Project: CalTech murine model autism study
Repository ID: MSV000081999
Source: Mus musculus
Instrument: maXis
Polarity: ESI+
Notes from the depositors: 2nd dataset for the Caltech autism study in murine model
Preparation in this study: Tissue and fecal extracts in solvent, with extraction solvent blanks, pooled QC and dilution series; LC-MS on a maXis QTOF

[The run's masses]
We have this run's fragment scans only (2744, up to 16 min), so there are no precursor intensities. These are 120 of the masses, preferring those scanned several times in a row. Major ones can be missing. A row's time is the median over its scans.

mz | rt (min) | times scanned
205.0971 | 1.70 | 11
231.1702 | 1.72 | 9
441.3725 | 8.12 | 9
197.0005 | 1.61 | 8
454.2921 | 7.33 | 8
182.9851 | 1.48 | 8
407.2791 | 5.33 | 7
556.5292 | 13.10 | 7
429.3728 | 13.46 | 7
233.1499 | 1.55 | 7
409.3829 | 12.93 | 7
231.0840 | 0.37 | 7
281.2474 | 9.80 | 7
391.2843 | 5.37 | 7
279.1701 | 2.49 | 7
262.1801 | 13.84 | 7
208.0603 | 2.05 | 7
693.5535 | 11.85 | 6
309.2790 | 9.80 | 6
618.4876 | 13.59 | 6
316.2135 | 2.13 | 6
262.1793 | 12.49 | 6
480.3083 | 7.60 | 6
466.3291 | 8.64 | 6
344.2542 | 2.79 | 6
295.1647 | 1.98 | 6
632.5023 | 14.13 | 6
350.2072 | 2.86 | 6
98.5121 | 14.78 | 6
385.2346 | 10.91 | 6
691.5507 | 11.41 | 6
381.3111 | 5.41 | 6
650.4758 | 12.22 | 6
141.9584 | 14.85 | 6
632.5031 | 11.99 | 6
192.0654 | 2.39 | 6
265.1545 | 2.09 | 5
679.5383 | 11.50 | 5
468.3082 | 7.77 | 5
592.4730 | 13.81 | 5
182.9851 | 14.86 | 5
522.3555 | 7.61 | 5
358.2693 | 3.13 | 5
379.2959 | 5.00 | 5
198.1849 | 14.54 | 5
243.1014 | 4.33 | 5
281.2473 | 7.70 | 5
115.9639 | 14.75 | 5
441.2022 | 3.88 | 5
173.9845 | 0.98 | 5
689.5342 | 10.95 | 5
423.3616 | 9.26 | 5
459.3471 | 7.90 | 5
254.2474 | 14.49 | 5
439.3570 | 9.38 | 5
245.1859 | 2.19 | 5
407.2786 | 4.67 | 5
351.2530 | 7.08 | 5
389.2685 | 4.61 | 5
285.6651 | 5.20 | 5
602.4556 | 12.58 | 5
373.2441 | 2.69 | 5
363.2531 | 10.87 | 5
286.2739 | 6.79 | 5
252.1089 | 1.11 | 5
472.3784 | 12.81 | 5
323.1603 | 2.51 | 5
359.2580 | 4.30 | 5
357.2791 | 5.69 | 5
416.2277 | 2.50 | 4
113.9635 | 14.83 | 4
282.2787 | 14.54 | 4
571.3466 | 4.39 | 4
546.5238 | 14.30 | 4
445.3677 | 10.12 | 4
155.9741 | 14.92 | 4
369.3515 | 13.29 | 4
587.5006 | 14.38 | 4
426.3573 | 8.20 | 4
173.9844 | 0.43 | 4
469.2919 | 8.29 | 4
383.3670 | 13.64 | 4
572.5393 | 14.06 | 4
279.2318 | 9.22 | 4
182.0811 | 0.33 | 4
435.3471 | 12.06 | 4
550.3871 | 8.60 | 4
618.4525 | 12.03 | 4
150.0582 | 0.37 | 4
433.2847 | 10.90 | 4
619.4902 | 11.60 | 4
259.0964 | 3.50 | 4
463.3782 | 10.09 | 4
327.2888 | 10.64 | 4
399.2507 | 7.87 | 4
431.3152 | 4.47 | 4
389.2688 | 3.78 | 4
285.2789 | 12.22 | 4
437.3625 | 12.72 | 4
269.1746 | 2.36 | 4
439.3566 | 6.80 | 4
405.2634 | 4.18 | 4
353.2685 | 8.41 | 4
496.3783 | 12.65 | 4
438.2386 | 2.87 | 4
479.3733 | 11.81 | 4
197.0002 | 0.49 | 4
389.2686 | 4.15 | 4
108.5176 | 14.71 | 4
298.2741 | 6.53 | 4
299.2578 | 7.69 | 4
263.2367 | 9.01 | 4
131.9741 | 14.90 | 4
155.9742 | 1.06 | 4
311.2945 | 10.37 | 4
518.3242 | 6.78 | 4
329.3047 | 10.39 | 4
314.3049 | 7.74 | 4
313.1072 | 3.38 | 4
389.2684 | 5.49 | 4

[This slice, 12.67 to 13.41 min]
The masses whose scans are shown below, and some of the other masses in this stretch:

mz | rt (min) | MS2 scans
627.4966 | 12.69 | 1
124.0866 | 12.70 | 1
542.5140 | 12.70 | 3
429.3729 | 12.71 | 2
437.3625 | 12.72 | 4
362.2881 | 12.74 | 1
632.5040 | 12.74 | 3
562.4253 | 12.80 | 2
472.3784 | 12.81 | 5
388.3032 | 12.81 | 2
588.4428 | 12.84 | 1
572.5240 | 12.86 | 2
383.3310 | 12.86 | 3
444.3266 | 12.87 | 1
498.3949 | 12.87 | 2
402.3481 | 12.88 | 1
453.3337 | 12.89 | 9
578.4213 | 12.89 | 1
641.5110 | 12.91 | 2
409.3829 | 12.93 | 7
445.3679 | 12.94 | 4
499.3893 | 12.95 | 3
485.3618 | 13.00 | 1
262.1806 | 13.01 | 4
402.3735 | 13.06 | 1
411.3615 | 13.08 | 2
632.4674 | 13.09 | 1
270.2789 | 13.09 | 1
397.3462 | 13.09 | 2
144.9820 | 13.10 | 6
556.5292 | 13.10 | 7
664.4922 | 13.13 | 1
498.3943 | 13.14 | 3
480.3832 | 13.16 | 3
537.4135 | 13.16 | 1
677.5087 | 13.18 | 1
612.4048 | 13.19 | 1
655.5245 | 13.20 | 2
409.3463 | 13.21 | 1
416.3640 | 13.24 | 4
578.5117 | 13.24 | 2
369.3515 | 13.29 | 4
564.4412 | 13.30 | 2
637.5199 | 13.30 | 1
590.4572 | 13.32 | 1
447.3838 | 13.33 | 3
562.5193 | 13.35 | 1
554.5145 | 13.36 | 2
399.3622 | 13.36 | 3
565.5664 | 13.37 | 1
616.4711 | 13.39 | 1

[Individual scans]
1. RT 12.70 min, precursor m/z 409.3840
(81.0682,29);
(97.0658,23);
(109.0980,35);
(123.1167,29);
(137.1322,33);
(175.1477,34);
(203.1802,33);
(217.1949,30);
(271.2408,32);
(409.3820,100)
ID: Ion formula probably C30H49+. This scan alone may not settle the call. Much of the strong signal is not assigned to this ion.

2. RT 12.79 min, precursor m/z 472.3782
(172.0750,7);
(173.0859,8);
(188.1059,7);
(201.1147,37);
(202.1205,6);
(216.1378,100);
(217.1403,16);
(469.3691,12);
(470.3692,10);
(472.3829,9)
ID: C30H50NO3+; most likely C30H49NO3 as [M+H]+. No structure assigned.
Fragment ions: m/z 472.3829 C30H50NO3+ precursor | m/z 216.1378 C14H18NO+ | m/z 201.1147 C13H15NO+• | m/z 188.1059 C12H14NO+ | m/z 172.0750 C11H10NO+

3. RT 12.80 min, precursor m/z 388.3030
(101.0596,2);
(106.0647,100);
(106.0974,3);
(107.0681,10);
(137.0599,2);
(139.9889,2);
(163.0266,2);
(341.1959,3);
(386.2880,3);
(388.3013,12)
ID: Fragments with one fitting formula: 106.0647 C7H8N+. No confident formula. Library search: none.

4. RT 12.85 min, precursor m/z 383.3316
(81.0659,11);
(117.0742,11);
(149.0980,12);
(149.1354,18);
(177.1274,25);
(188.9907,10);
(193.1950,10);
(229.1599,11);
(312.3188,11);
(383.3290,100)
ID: No confident formula. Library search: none.

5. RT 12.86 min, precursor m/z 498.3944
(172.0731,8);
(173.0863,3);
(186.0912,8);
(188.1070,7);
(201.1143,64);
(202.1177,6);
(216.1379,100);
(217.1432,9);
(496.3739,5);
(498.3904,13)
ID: Candidate ion formulas, none certain: C32H52NO3+, score 0.77. Assuming C32H52NO3+: peaks explained: 216.1379 C14H18NO+, 188.1070 C12H14NO+, 186.0912 C12H12NO+. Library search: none.

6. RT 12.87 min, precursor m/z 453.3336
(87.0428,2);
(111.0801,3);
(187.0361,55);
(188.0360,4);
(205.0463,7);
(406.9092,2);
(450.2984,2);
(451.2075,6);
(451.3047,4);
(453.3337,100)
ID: Ion formula probably C28H46NaO3+. Another ion of the same compound would help confirm this.
Fragment ions: m/z 453.3337 C28H46NaO3+ precursor | m/z 187.0361 C9H8NaO3+ | m/z 111.0801 C7H11O+

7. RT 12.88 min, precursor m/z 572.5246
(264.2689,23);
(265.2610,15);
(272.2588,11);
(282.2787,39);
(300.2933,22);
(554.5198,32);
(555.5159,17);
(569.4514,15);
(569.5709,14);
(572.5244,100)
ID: C34H70NO5+; most likely C34H69NO5 as [M+H]+. No structure assigned.

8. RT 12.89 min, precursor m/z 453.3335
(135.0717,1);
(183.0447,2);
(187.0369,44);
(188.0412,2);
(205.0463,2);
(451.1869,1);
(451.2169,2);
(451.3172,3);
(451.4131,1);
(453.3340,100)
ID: Ion formula probably C28H46NaO3+. Another ion of the same compound would help confirm this.
Fragment ions: m/z 453.3340 C28H46NaO3+ precursor | m/z 187.0369 C9H8NaO3+

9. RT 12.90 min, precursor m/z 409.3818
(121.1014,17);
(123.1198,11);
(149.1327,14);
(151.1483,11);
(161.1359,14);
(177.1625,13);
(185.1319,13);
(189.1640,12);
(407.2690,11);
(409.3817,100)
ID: Ion formula probably C30H49+. This scan alone may not settle the call.

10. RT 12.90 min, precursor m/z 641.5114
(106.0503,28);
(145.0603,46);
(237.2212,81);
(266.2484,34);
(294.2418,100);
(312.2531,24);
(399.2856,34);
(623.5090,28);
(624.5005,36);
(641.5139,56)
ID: Fragments with one fitting formula: 145.0603 C5H9N2O3+. No confident formula. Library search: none.

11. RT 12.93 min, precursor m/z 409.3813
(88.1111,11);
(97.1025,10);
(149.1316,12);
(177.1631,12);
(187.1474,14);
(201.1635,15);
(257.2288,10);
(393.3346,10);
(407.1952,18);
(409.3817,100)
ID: Ion formula probably C30H49+. This scan alone may not settle the call.

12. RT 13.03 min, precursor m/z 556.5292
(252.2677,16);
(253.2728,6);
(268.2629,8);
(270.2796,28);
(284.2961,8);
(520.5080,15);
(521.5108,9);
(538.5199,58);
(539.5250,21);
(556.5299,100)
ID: C34H70NO4+; most likely C34H69NO4 as [M+H]+. No structure assigned. Likely class: Sphingolipids.
Fragment ions: m/z 556.5299 C34H70NO4+ precursor | m/z 538.5199 C34H68NO3+ | m/z 520.5080 C34H66NO2+ | m/z 270.2796 C17H36NO+ | m/z 268.2629 C17H34NO+ | m/z 252.2677 C17H34N+

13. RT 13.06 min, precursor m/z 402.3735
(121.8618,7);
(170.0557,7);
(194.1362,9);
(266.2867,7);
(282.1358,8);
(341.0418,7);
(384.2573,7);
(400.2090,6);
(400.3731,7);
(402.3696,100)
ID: Fragments with one fitting formula: 170.0557 C6H8N3O3+. No confident formula. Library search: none.

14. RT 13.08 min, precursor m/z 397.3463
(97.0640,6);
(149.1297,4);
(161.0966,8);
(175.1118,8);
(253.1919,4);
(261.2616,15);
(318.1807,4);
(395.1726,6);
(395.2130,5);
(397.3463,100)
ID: Ion formula C28H45O+; adduct and structure open.

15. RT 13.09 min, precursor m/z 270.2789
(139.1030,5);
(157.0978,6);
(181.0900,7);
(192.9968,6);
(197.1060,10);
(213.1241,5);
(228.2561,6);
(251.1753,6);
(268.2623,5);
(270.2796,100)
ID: Ion formula probably C17H36NO+.

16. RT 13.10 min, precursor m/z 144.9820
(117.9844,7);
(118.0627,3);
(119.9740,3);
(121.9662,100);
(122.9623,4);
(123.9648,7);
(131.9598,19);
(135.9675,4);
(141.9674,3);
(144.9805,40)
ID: Reads as inorganic or metal-containing ion.

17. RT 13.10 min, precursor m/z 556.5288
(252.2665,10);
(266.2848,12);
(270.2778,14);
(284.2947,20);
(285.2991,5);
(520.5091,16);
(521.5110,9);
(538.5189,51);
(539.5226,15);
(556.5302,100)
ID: Probably Cer 34:0;O3, C34H69NO4, as [M+H]+.
Fragment ions: m/z 556.5302 C34H70NO4+ precursor | m/z 538.5189 C34H68NO3+ | m/z 520.5091 C34H66NO2+ | m/z 284.2947 C18H38NO+ | m/z 266.2848 C18H36N+

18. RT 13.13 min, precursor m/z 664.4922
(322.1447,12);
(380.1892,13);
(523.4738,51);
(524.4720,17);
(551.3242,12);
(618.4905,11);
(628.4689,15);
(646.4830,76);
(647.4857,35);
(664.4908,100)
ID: Ion formula C42H66NO5+; adduct and structure open. This scan alone may not settle the call.

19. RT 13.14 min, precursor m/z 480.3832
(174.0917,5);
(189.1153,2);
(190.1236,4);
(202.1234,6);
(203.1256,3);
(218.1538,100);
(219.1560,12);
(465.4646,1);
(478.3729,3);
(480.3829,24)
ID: Candidate ion formulas, none certain: C32H50NO2+, score 0.56. Assuming C32H50NO2+: assigned ions: 218.1538 C14H20NO+, 202.1234 C13H16NO+, 174.0917 C11H12NO+. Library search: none.

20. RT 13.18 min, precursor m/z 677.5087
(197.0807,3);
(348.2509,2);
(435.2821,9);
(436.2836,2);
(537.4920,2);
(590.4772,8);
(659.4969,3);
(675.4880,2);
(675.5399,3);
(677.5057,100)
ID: Ion formula probably C37H70N2NaO7+. Another ion of the same compound would help confirm this.

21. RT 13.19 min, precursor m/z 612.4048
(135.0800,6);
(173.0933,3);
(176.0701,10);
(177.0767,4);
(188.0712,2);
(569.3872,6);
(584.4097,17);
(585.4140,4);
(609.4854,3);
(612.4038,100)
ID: Neutral losses: CO to 584.4097. Fragments with one fitting formula: 135.0800 C9H11O+. No confident formula. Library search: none.

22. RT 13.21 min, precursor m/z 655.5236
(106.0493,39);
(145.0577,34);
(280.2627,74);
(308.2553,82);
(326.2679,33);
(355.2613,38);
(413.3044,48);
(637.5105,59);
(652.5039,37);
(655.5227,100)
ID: Ion formula probably C37H71N2O7+. This scan alone may not settle the call.

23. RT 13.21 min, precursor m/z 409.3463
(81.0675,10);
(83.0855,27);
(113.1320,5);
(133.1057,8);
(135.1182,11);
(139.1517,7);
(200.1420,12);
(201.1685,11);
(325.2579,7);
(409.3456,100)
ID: Ion formula probably C29H45O+.

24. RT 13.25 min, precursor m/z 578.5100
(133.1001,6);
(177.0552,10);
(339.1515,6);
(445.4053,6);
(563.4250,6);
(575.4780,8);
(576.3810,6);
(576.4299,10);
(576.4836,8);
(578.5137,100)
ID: Ion formula probably C34H69NNaO4+. Another ion of the same compound would help confirm this.

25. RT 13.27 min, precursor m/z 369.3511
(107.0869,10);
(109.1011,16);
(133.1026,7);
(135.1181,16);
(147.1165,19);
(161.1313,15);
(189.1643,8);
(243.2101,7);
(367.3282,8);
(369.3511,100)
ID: Ion formula C27H45+; adduct and structure open. This scan alone may not settle the call.

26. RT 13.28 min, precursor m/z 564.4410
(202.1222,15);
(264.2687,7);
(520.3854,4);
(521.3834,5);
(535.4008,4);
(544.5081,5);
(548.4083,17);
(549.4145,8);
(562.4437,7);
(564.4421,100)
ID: No confident formula. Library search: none.

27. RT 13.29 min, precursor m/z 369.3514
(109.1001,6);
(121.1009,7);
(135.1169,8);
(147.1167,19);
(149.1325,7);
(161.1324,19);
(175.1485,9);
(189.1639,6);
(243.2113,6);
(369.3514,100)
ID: Ion formula C27H45+; adduct and structure open. Likely class: Steroids and steroid derivatives.
Fragment ions: m/z 369.3514 C27H45+ precursor | m/z 243.2113 C18H27+ | m/z 189.1639 C14H21+ | m/z 175.1485 C13H19+ | m/z 161.1324 C12H17+ | m/z 149.1325 C11H17+ | m/z 147.1167 C11H15+ | m/z 135.1169 C10H15+ | m/z 121.1009 C9H13+ | m/z 109.1001 C8H13+

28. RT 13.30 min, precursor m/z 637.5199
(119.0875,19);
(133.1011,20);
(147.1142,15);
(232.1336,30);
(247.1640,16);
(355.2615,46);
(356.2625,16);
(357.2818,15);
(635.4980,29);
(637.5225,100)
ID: Fragments with one fitting formula: 133.1011 C10H13+. No confident formula. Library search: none.

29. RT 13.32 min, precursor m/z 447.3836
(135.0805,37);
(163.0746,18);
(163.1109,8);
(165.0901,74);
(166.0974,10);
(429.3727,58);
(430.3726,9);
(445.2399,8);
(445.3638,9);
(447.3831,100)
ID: C29H51O3+; most likely C29H50O3 as [M+H]+. No structure assigned. Likely class: Prenol lipids.
Structure candidates for C29H50O3 [M+H]+, most likely first: 0.49 Tocopherylquinone, CC1=C(C)C(=O)C(CCC(C)(O)CCCC(C)CCCC(C)CCCC(C)C)=C(C)C1=O | 0.08 CC1=C(C)C2(O)OC(C)(CCCC(C)CCCC(C)CCCC(C)C)CCC2=C(C)C1=O | 0.07 Cc1c(O)c(C)c2c(c1CO)OC(C)(CCCC(C)CCCC(C)CCCC(C)C)CC2 | 0.04 CC1=C(C)C(=O)C2(CCC(C)CCCC(C)CCCC(C)CCCC(C)C)OC2(C)C1=O | 0.03 CC1=C(C)C2=C(CCC(C)(CCCC(C)CCCC(C)CCCC(C)C)O2)C(C)(O)C1=O | 0.29 none of these
Fragment ions: m/z 447.3831 C29H51O3+ precursor | m/z 429.3727 C29H49O2+ | m/z 165.0901 C10H13O2+ | m/z 163.1109 C11H15O+ | m/z 163.0746 C10H11O2+ | m/z 135.0805 C9H11O+

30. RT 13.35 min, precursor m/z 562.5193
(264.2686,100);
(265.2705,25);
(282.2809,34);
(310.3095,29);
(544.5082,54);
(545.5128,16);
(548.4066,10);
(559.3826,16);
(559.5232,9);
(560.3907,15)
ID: C36H68NO3+; most likely C36H67NO3 as [M+H]+. No structure assigned. Likely class: Sphingolipids. This scan alone may not settle the call.
Fragment ions: m/z 544.5082 C36H66NO2+ | m/z 310.3095 C20H40NO+ | m/z 264.2686 C18H34N+

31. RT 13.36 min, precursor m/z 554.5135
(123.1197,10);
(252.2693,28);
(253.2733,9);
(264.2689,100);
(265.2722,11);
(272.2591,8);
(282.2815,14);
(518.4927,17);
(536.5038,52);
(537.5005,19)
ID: C34H68NO4+; most likely C34H67NO4 as [M+H]+. No structure assigned. Likely class: Organooxygen compounds.
Fragment ions: m/z 536.5038 C34H66NO3+ | m/z 518.4927 C34H64NO2+ | m/z 272.2591 C16H34NO2+ | m/z 264.2689 C18H34N+ | m/z 252.2693 C17H34N+

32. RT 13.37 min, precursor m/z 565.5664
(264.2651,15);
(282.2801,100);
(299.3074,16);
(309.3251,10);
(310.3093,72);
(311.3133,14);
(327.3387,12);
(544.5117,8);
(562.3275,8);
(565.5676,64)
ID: Ion formula C36H73N2O2+; adduct and structure open. This scan alone may not settle the call.

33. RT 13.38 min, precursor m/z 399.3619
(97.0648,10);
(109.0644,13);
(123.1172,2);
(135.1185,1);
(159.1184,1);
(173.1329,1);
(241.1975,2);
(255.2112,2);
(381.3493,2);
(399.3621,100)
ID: Tentatively campest-4-en-3-one, CC(C)C(C)CCC(C)C1CCC2C3CCC4=CC(=O)CCC4(C)C3CCC12C (C28H46O, [M+H]+). Likely class: Steroids and steroid derivatives.
Structure candidates for C28H46O [M+H]+, most likely first: 0.67 campest-4-en-3-one, CC(C)C(C)CCC(C)C1CCC2C3CCC4=CC(=O)CCC4(C)C3CCC12C | 0.03 CCC(C)CCCC(C)C1CCC2C3CCC4=CC(=O)CCC4(C)C3CCC12C | 0.30 none of these
Fragment ions: m/z 399.3621 C28H47O+ precursor | m/z 255.2112 C19H27+ | m/z 173.1329 C13H17+ | m/z 123.1172 C9H15+ | m/z 109.0644 C7H9O+ | m/z 97.0648 C6H9O+

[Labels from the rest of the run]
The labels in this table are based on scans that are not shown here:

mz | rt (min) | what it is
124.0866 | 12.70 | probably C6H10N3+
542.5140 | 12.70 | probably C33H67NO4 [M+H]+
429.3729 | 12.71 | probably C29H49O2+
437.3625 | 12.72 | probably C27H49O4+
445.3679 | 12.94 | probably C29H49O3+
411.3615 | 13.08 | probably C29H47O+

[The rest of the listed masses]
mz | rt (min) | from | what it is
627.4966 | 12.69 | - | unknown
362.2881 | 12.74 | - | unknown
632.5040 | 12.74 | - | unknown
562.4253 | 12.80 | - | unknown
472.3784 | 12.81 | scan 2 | probably C30H49NO3 [M+H]+
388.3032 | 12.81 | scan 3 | unknown
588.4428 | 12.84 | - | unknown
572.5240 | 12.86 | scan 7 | probably C34H69NO5 [M+H]+
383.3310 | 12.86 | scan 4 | unknown
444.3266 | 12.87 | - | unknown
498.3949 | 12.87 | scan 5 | unknown
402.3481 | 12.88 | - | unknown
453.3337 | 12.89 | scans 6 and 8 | tentatively C28H46NaO3+
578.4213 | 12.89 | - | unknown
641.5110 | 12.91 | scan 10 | unknown
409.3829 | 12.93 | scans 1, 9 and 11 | tentatively C30H49+ (the spectrum may be mixed)
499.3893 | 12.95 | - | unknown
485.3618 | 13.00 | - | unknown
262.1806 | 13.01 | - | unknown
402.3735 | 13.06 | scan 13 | unknown
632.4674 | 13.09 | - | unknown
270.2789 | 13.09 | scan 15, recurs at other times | tentatively C17H36NO+ (perhaps background, or a peak's tail)
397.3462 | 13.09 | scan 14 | probably C28H45O+
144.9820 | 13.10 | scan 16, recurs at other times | probably an inorganic or metal-containing ion (perhaps background, or a peak's tail)
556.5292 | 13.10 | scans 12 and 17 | likely Cer 34:0;O3, C34H69NO4 [M+H]+
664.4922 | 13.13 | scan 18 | probably C42H66NO5+
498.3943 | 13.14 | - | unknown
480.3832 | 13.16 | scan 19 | unknown
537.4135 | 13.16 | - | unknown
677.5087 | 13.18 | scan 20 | tentatively C37H70N2NaO7+
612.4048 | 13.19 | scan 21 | unknown
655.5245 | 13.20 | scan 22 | tentatively C37H71N2O7+
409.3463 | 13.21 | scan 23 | tentatively C29H45O+
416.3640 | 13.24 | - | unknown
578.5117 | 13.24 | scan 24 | tentatively C34H69NNaO4+
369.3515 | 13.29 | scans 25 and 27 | probably C27H45+
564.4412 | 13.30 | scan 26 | unknown
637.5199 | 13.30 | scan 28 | unknown
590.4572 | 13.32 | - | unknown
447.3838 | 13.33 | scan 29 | probably C29H50O3 [M+H]+
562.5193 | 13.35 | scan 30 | probably C36H67NO3 [M+H]+
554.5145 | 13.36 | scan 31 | probably C34H67NO4 [M+H]+
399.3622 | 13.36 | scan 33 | tentatively campest-4-en-3-one, C28H46O [M+H]+
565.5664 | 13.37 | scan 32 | probably C36H73N2O2+
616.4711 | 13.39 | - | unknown